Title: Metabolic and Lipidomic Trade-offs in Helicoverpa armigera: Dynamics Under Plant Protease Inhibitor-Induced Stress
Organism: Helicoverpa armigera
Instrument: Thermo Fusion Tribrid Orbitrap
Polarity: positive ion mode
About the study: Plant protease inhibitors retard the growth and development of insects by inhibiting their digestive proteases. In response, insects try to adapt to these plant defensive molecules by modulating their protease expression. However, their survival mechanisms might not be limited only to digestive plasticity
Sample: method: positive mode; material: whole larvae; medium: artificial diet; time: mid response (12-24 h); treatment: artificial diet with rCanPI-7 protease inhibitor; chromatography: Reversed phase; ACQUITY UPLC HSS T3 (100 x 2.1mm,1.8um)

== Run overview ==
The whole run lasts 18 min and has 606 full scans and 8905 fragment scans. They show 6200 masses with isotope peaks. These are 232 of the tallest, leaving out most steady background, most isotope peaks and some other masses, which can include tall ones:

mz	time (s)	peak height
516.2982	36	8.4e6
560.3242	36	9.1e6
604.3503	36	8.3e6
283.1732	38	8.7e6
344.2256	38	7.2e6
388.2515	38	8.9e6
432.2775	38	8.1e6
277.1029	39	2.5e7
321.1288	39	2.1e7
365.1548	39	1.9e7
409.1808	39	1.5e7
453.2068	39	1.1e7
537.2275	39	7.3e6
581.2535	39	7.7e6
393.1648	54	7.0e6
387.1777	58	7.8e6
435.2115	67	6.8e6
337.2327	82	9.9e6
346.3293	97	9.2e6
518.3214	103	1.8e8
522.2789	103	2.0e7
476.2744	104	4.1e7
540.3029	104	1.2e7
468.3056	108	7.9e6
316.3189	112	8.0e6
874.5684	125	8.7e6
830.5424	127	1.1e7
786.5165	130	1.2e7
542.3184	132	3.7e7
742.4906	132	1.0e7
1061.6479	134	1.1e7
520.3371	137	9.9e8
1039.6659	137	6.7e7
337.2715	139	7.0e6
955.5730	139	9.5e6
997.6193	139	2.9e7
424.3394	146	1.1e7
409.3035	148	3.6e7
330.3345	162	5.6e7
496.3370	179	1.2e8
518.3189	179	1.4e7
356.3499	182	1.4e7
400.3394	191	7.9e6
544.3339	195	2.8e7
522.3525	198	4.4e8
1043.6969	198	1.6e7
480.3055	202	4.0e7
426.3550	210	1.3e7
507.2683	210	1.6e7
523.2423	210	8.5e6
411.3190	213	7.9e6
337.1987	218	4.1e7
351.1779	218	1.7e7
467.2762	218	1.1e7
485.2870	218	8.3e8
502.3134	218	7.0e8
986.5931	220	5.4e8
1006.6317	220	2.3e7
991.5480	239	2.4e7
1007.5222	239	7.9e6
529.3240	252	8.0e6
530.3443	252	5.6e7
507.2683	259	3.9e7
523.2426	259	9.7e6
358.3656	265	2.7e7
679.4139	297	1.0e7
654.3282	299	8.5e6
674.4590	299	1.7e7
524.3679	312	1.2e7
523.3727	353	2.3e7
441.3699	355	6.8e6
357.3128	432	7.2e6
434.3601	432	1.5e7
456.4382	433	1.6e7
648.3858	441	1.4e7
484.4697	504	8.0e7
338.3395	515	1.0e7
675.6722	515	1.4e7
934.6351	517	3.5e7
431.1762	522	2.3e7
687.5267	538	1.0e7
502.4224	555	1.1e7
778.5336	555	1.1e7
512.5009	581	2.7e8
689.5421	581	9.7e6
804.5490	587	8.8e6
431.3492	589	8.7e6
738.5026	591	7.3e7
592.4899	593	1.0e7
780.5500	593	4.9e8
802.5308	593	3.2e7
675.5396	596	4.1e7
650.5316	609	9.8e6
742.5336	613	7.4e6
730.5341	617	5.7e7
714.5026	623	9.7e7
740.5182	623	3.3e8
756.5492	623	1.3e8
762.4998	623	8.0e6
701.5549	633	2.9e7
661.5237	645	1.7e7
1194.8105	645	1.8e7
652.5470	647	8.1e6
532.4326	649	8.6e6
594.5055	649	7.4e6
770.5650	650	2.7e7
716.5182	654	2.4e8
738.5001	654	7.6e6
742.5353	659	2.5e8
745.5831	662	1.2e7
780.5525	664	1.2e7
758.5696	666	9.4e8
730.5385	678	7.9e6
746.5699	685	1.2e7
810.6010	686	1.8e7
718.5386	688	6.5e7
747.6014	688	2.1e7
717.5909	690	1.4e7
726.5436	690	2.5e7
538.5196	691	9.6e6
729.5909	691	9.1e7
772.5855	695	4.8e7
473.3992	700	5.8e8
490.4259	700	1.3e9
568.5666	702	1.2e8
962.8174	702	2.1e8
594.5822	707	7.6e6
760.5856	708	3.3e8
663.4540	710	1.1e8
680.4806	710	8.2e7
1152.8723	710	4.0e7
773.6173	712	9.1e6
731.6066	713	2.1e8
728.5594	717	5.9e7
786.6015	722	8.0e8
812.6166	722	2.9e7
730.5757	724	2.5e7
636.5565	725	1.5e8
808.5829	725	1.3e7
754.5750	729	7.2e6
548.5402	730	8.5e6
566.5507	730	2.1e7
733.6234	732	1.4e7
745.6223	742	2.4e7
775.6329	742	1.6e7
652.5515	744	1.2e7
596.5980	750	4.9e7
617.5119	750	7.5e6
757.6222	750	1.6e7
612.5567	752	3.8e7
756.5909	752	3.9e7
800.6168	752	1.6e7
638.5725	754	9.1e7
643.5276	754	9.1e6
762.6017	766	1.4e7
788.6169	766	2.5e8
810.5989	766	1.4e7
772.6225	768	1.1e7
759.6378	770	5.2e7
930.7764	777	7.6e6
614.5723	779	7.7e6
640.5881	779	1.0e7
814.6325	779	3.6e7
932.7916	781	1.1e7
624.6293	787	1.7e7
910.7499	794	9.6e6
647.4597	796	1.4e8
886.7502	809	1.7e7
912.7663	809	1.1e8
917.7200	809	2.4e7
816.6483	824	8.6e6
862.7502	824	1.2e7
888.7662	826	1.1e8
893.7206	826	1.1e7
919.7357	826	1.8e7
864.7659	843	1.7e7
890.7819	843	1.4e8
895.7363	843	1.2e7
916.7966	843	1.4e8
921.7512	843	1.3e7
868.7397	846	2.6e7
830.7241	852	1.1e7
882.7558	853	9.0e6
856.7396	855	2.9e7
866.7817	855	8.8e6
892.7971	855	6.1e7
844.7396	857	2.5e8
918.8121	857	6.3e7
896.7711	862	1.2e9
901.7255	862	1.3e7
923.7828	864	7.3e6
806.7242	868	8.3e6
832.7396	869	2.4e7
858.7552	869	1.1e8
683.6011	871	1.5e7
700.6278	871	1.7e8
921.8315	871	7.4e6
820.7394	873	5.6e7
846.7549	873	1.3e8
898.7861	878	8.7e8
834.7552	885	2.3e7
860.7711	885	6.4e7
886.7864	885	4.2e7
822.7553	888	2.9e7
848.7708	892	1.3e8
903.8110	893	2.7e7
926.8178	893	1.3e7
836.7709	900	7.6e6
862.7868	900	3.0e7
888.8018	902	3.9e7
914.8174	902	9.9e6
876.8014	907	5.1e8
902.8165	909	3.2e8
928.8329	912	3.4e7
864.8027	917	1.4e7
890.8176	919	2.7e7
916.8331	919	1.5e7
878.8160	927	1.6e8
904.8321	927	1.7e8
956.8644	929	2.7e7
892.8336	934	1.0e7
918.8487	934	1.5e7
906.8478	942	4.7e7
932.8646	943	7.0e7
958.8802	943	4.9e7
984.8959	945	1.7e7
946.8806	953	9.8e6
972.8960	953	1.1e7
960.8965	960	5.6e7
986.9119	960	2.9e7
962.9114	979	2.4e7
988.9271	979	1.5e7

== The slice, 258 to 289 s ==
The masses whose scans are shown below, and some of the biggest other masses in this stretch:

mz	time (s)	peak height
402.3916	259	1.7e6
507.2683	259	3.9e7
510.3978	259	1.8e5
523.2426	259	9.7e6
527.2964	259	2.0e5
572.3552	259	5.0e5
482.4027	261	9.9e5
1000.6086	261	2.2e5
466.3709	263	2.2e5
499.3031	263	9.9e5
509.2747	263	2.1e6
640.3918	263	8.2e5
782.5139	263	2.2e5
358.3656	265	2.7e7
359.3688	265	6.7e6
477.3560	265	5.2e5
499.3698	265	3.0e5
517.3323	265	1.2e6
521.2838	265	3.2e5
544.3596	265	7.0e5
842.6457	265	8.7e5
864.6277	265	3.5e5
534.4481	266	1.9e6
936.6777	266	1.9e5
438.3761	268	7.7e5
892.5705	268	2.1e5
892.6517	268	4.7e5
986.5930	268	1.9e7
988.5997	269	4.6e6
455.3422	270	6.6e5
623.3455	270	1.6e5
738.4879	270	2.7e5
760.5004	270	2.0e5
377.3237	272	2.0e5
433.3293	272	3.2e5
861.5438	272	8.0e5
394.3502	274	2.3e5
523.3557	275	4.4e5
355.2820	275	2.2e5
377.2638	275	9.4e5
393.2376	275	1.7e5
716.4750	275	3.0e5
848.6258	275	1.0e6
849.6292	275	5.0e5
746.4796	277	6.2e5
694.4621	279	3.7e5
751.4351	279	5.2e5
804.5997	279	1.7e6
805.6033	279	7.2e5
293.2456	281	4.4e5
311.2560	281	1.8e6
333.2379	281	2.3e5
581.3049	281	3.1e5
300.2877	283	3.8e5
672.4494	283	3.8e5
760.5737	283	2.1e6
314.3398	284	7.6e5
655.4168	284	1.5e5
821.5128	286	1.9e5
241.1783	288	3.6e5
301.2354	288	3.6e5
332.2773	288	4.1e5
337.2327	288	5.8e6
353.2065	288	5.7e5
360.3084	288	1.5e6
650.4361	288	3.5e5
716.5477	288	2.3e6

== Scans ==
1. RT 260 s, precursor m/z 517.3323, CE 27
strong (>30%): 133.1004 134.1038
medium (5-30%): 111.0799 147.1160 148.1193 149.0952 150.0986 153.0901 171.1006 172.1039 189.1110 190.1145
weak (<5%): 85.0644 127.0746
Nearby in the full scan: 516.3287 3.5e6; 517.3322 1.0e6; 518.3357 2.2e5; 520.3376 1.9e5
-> Fragments with one fitting formula: 147.1160 C11H15+, 133.1004 C10H13+.

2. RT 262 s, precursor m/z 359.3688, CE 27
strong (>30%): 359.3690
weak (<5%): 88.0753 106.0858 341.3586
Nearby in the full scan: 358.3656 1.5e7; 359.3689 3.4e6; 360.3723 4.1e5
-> Mass differences fit H2O to 341.3586. Tentative composition C22H48NO2+. The selected precursor is its M+1 isotope peak.

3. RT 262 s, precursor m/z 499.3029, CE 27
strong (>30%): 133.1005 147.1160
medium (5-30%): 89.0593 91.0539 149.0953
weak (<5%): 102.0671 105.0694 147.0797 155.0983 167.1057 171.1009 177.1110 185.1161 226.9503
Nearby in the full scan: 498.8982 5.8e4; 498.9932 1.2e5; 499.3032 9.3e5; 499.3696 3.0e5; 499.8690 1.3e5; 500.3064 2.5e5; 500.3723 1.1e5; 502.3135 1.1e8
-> Fragments with one fitting formula: 147.1160 C11H15+, 133.1005 C10H13+, 91.0539 C7H7+, 89.0593 C4H9O2+. Ranked ion formulas (unconfirmed): C23H48O9P+, score 0.43; C30H43O6+, score 0.11. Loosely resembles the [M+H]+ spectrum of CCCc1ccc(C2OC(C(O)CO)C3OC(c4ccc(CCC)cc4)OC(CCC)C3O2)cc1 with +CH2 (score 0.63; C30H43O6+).

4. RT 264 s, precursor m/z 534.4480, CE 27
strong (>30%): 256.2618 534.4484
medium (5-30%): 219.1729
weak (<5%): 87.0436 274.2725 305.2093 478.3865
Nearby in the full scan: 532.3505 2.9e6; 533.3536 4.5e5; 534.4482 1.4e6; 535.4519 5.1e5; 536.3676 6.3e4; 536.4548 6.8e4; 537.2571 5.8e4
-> Assigned product ions: 305.2093 C19H29O3+, 256.2618 C16H34NO+, 219.1729 C15H23O+. Tentative composition C33H60NO4+. Estimated probability 0.86. Class: Fatty Acyls.
Ranked candidates for C33H59NO4 [M+H]+: CCCCCCCCCCCCN(CCO)CCOC(=O)CCc1cc(C(C)(C)C)c(O)c(C(C)(C)C)c1 (in silico) 0.10; none of these 0.90

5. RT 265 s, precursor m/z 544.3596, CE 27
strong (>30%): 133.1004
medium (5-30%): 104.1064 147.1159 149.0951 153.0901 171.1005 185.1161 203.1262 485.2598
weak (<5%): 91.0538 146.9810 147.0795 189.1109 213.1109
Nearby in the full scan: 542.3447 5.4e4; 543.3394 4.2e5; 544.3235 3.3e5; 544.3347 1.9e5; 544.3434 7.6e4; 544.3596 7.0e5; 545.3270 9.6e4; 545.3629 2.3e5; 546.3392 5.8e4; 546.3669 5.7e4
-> Fragments with one fitting formula: 133.1004 C10H13+, 104.1064 C5H14NO+. Ranked ion formulas (unconfirmed): C27H50N3O8+, score 0.14; C32H50NO6+, score 0.09.

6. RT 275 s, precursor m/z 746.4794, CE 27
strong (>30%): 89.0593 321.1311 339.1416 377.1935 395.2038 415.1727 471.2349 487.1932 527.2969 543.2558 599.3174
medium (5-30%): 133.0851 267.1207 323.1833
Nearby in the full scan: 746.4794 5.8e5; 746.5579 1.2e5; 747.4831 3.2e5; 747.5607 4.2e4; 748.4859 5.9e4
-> Fragments: 527.2969 C31H43O7+, 395.2038 C21H31O7+, 377.1935 C21H29O6+, 321.1311 C17H21O6+. Tentative composition C42H68NO10+. Estimated probability 0.61.

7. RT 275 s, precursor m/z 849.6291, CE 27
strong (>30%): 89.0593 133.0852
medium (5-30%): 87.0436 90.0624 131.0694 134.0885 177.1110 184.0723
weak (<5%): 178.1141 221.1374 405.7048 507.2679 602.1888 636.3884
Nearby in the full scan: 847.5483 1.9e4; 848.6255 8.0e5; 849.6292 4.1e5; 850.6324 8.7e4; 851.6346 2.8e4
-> Fragments with one fitting formula: 89.0593 C4H9O2+, 87.0436 C4H7O2+.

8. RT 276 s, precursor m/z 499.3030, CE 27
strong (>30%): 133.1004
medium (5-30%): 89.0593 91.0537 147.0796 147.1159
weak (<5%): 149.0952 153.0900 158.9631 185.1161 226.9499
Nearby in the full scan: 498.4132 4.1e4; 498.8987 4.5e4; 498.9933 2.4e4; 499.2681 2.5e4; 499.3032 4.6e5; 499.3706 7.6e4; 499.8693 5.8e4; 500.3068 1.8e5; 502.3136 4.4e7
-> Fragments with one fitting formula: 147.1159 C11H15+, 133.1004 C10H13+, 91.0537 C7H7+, 89.0593 C4H9O2+. Ranked ion formulas (unconfirmed): C25H43N2O8+, score 0.09.

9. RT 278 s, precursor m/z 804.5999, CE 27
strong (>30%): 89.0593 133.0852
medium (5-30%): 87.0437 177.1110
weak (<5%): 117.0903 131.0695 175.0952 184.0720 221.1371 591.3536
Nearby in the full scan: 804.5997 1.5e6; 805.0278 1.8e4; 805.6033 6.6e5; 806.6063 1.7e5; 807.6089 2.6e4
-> Peaks explained: 177.1110 C8H17O4+, 133.0852 C6H13O3+, 89.0593 C4H9O2+. Tentative composition C40H86NO14+. Estimated probability 0.50. Class: Organooxygen compounds.
Ranked candidates for C40H82O14 [M+NH4]+: CCCCCCCCCCCCCCOCCOCCOCCOCCOCCOCCOCCOCCOCCOCCOCCOCCOCCO 0.42; none of these 0.58

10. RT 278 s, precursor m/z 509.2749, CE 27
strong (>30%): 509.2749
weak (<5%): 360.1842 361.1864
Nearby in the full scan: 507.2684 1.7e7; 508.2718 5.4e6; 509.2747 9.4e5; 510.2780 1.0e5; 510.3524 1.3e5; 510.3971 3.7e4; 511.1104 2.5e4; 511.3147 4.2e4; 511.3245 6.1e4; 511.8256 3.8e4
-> Tentative composition C29H43NaO4P+. Another ion of the same compound would help confirm this. Estimated probability 0.61.

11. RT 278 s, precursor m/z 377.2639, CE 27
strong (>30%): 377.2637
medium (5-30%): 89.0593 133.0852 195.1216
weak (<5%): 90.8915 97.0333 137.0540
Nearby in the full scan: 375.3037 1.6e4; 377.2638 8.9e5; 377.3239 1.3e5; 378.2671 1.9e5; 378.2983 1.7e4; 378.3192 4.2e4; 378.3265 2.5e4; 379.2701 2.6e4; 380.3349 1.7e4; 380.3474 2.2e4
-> Likely the lipid MG 18:2 (C21H38O4, [M+Na]+). Another ion of the same compound would help confirm this. Estimated probability 0.78.

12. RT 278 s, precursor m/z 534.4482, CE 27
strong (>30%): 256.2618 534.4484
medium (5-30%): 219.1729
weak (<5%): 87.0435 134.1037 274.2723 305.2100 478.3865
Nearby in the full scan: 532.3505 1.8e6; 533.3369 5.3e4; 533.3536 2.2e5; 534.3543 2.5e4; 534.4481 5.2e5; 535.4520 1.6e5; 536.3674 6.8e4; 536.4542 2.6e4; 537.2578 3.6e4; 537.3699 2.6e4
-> Tentative composition C33H60NO4+. Estimated probability 0.52.
Ranked candidates for C33H59NO4 [M+H]+: CCCCCCCCCCCCN(CCO)CCOC(=O)CCc1cc(C(C)(C)C)c(O)c(C(C)(C)C)c1 (in silico) 0.13; none of these 0.87

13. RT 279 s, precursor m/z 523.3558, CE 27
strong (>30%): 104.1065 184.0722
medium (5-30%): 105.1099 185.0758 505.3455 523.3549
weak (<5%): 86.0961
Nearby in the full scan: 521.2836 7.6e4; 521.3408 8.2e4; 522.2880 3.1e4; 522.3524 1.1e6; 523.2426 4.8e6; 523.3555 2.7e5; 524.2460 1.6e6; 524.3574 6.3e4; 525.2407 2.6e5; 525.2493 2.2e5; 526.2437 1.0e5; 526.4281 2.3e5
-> The ion is C26H53NO7P+. Estimated probability 0.95. Class: Glycerophospholipids. The selected precursor is its M+1 isotope peak. The spectrum may be mixed.

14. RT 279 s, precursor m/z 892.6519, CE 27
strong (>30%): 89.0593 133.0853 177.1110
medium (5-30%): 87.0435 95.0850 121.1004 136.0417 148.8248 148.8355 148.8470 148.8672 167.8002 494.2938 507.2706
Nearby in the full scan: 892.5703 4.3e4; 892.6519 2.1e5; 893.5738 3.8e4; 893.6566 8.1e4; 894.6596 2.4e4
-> [M+NH4]+ of C44H90O16; a weak lead is CCCCCCCCCCCCCCOCCOCCOCCOCCOCCOCCOCCOCCOCCOCCOCCOCCOCCOCCOCCO or something close to it. This scan alone may not settle the call. Estimated probability 0.51.
Ranked candidates for C44H90O16 [M+NH4]+: CCCCCCCCCCCCCCOCCOCCOCCOCCOCCOCCOCCOCCOCCOCCOCCOCCOCCOCCOCCO 0.26; none of these 0.74

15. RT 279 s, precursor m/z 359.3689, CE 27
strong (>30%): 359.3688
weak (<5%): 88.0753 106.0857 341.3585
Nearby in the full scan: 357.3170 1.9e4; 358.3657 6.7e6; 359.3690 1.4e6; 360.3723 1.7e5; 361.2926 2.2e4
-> Mass differences fit H2O to 341.3585. Tentative composition C22H48NO2+. The selected precursor is its M+1 isotope peak.

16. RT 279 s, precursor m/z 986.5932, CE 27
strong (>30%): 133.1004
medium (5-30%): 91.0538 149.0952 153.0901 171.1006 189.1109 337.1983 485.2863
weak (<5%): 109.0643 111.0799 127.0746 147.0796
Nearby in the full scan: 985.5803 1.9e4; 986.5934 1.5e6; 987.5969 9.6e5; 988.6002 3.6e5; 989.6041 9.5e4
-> Tentatively CCCc1ccc(C2OC(C(O)CO)C3OC(c4ccc(CCC)cc4)OC(CCC)C3O2)cc1 (C29H40O6, [2M+NH4]+). Another ion of the same compound would help confirm this. Estimated probability 0.69.

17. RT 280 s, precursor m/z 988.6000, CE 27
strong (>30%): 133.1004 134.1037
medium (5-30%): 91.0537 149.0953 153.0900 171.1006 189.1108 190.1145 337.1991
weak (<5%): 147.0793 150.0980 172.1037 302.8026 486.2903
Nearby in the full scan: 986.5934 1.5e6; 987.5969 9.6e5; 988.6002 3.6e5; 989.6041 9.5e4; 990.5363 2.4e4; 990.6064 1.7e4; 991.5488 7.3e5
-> Fragments with one fitting formula: 133.1004 C10H13+, 91.0537 C7H7+.

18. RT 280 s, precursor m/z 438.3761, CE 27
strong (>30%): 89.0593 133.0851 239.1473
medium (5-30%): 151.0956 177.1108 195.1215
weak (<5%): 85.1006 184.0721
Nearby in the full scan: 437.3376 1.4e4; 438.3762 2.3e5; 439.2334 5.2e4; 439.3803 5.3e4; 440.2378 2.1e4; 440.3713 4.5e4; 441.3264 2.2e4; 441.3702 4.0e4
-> Ion C23H52NO6+, likely [M+NH4]+ of C23H48O6; structure open. Estimated probability 0.89. Class: Organooxygen compounds.
Ranked candidates for C23H48O6 [M+NH4]+: 2-[2-[2-[2-(2-tridecoxyethoxy)ethoxy]ethoxy]ethoxy]ethanol, CCCCCCCCCCCCCOCCOCCOCCOCCOCCO 0.20; CCCCCCCCCCCC(C)OCCOCCOCCOCCOCCO (in silico) 0.11; none of these 0.69

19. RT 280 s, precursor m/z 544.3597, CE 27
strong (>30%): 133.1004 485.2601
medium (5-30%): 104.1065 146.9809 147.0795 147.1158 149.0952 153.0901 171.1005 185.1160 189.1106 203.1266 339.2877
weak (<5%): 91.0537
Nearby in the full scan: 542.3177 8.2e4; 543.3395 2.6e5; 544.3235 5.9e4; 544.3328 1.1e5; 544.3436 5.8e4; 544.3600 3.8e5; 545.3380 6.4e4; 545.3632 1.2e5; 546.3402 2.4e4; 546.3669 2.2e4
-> Fragments with one fitting formula: 133.1004 C10H13+, 104.1065 C5H14NO+.

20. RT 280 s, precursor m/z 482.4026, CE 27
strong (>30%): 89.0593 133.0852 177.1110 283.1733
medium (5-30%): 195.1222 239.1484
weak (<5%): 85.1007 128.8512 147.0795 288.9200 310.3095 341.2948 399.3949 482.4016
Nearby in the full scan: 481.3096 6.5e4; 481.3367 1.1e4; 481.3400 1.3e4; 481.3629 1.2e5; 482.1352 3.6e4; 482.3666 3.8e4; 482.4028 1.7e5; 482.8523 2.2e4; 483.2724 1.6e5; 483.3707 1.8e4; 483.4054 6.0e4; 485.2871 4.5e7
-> Ion C25H56NO7+, likely [M+NH4]+ of C25H52O7; structure open. Estimated probability 0.81.
Ranked candidates for C25H52O7 [M+NH4]+: CCCCCCCCCCCCCOCCOCCOCCOCCOCCOCCO 0.13; CCCCCCCCCCCC(C)OCCOCCOCCOCCOCCOCCO (in silico) 0.07; none of these 0.80

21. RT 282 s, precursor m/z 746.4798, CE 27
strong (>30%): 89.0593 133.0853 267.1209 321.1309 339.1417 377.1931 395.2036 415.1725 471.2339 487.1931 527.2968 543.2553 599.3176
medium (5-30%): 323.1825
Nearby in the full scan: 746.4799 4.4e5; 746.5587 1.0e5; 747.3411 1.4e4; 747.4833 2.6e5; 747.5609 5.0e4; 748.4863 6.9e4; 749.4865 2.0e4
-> Fragment formulas: 395.2036 C21H31O7+, 321.1309 C17H21O6+. Tentative composition C42H68NO10+. Estimated probability 0.61.

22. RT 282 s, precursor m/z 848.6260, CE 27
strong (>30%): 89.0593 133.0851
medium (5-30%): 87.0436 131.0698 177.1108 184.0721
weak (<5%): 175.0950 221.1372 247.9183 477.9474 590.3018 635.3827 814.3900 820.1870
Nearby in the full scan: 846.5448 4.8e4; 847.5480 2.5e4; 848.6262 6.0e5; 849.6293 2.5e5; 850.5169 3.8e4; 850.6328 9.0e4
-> Tentative composition C42H90NO15+. Estimated probability 0.58.
Ranked candidates for C42H86O15 [M+NH4]+: CCCCCCCCCCCCCCOCCOCCOCCOCCOCCOCCOCCOCCOCCOCCOCCOCCOCCOCCO 0.46; none of these 0.54

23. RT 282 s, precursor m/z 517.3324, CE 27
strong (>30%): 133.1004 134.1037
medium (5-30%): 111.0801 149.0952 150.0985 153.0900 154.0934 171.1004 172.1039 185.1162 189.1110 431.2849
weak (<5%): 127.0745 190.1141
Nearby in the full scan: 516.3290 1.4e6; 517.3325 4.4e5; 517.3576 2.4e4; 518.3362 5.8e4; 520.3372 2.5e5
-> Tentative composition C23H45N6O7+. This spectrum alone may not be enough to confirm it. Estimated probability 0.54.

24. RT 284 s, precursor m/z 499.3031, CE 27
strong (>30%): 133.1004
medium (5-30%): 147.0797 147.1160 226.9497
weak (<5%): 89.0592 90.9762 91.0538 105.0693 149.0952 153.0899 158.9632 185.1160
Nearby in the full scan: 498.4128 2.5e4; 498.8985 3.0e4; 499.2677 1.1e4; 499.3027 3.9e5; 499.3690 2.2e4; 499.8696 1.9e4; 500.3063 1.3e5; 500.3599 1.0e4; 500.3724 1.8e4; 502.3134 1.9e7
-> Fragments with one fitting formula: 147.1160 C11H15+, 133.1004 C10H13+. Ranked ion formulas (unconfirmed): C30H43O6+, score 0.28; C25H43N2O8+, score 0.11.

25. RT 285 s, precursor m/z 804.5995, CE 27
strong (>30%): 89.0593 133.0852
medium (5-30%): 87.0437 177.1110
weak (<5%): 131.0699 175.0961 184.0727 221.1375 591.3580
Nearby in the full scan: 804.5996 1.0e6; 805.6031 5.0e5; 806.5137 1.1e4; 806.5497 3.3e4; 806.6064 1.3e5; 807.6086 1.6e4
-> Fragments with one fitting formula: 89.0593 C4H9O2+, 87.0437 C4H7O2+.

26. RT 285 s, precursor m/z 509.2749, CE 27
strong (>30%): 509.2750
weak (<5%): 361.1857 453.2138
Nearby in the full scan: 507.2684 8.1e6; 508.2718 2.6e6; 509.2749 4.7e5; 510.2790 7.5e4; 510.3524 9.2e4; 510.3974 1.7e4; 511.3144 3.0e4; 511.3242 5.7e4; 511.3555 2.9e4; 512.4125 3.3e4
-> Tentative composition C29H43NaO4P+. Another ion of the same compound would help confirm this. Estimated probability 0.60.

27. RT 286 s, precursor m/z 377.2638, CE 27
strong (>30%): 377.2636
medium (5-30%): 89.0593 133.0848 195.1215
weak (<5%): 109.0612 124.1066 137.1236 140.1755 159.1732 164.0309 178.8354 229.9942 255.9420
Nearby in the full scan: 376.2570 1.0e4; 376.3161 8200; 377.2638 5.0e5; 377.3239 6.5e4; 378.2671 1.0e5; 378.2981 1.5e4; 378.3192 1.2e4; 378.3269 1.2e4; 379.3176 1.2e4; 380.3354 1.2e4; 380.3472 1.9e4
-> Fragments with one fitting formula: 159.1732 C10H23O+, 89.0593 C4H9O2+. Ranked ion formulas (unconfirmed): C18H37N2O6+, score 0.14.

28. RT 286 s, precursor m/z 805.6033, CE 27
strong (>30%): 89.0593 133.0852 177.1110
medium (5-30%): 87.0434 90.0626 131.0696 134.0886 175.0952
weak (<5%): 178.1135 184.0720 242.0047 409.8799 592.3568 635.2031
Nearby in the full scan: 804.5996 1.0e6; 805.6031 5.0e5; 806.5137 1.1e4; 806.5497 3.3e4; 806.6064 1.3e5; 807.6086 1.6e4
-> Fragments with one fitting formula: 89.0593 C4H9O2+, 87.0434 C4H7O2+.

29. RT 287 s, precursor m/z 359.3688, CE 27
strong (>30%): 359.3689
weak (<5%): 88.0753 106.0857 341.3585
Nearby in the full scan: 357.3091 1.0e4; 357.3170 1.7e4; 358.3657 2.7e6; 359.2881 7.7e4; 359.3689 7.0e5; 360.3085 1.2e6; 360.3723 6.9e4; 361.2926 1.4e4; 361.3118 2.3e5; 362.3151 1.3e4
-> Mass differences fit H2O to 341.3585. Tentative composition C22H48NO2+. The selected precursor is its M+1 isotope peak.

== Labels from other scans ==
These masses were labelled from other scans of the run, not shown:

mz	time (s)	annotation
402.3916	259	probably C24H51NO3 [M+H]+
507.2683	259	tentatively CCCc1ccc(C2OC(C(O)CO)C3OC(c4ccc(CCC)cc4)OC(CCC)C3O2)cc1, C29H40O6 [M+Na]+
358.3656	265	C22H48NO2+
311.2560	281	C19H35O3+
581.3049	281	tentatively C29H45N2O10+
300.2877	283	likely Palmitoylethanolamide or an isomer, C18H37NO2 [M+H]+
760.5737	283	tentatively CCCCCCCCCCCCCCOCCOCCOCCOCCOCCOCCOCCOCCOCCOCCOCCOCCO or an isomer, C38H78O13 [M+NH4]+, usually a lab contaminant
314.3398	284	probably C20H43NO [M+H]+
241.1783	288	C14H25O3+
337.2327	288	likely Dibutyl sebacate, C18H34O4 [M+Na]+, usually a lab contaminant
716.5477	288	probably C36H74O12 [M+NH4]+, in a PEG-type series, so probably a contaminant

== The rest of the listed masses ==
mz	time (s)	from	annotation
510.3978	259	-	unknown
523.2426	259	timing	probably [M+K]+ of the molecule that gives 507.2683 (C29H40O6)
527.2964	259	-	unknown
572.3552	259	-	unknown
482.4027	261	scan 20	probably C25H52O7 [M+NH4]+
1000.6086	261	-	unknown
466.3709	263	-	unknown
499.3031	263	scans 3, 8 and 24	unknown
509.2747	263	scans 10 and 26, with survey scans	probably an isotope peak of 507.2683, and not the ion that its scan alone suggests
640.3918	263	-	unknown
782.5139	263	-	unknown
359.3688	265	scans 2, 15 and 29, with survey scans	probably an isotope peak of 358.3656
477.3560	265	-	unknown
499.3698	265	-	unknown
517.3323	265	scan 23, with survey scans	probably an isotope peak of 516.3289, and not the ion that its scan alone suggests
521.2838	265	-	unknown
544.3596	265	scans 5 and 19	unknown
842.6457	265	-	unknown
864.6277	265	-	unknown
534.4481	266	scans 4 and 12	tentatively C33H60NO4+
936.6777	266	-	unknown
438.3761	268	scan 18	probably C23H48O6 [M+NH4]+
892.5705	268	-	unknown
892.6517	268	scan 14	tentatively CCCCCCCCCCCCCCOCCOCCOCCOCCOCCOCCOCCOCCOCCOCCOCCOCCOCCOCCOCCO or an isomer, C44H90O16 [M+NH4]+, usually a lab contaminant
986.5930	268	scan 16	tentatively CCCc1ccc(C2OC(C(O)CO)C3OC(c4ccc(CCC)cc4)OC(CCC)C3O2)cc1, C29H40O6 [2M+NH4]+
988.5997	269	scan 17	unknown
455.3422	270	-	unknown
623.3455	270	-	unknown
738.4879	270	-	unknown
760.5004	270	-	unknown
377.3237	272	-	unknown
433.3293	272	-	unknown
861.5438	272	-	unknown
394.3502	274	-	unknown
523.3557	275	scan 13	perhaps an isotope peak of C26H53NO7P+
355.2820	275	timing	probably [M+H]+ of the molecule that gives 377.2638 (likely MG 18:2)
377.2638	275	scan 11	likely MG 18:2, C21H38O4 [M+Na]+
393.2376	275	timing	probably [M+K]+ of the molecule that gives 377.2638 (likely MG 18:2)
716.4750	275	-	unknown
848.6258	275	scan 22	tentatively C42H90NO15+, in a PEG-type series, so probably a contaminant
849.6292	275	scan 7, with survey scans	probably an isotope peak of 848.6258
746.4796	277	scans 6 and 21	tentatively C42H68NO10+
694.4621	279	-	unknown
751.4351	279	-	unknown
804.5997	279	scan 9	tentatively C40H86NO14+, in a PEG-type series, so probably a contaminant
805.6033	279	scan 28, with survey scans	probably an isotope peak of 804.5997
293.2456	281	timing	probably [M+H-H2O]+ of the molecule that gives 311.2560 (C19H34O3)
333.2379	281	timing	probably [M+Na]+ of the molecule that gives 311.2560 (C19H34O3)
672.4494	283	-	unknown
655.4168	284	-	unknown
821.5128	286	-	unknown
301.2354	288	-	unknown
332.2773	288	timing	probably [M+NH4]+ of the molecule that gives 337.2327 (likely Dibutyl sebacate), usually a lab contaminant
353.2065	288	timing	probably [M+K]+ of the molecule that gives 337.2327 (likely Dibutyl sebacate), usually a lab contaminant
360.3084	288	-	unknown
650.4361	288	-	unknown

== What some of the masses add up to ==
- At 259 s, 2 masses probably come from one molecule, tentatively CCCc1ccc(C2OC(C(O)CO)C3OC(c4ccc(CCC)cc4)OC(CCC)C3O2)cc1 (C29H40O6): 507.2683 [M+Na]+ and 523.2426 [M+K]+.
- At 275 s, 3 masses probably come from one molecule, likely MG 18:2 (C21H38O4): 377.2638 [M+Na]+, 355.2820 [M+H]+ and 393.2376 [M+K]+.
- At 281 s, 3 masses probably come from one molecule, C19H34O3: 311.2560 [M+H]+, 333.2379 [M+Na]+ and 293.2456 [M+H-H2O]+.
- At 288 s, 3 masses probably come from one molecule, likely Dibutyl sebacate (C18H34O4), usually a lab contaminant: 337.2327 [M+Na]+, 332.2773 [M+NH4]+ and 353.2065 [M+K]+.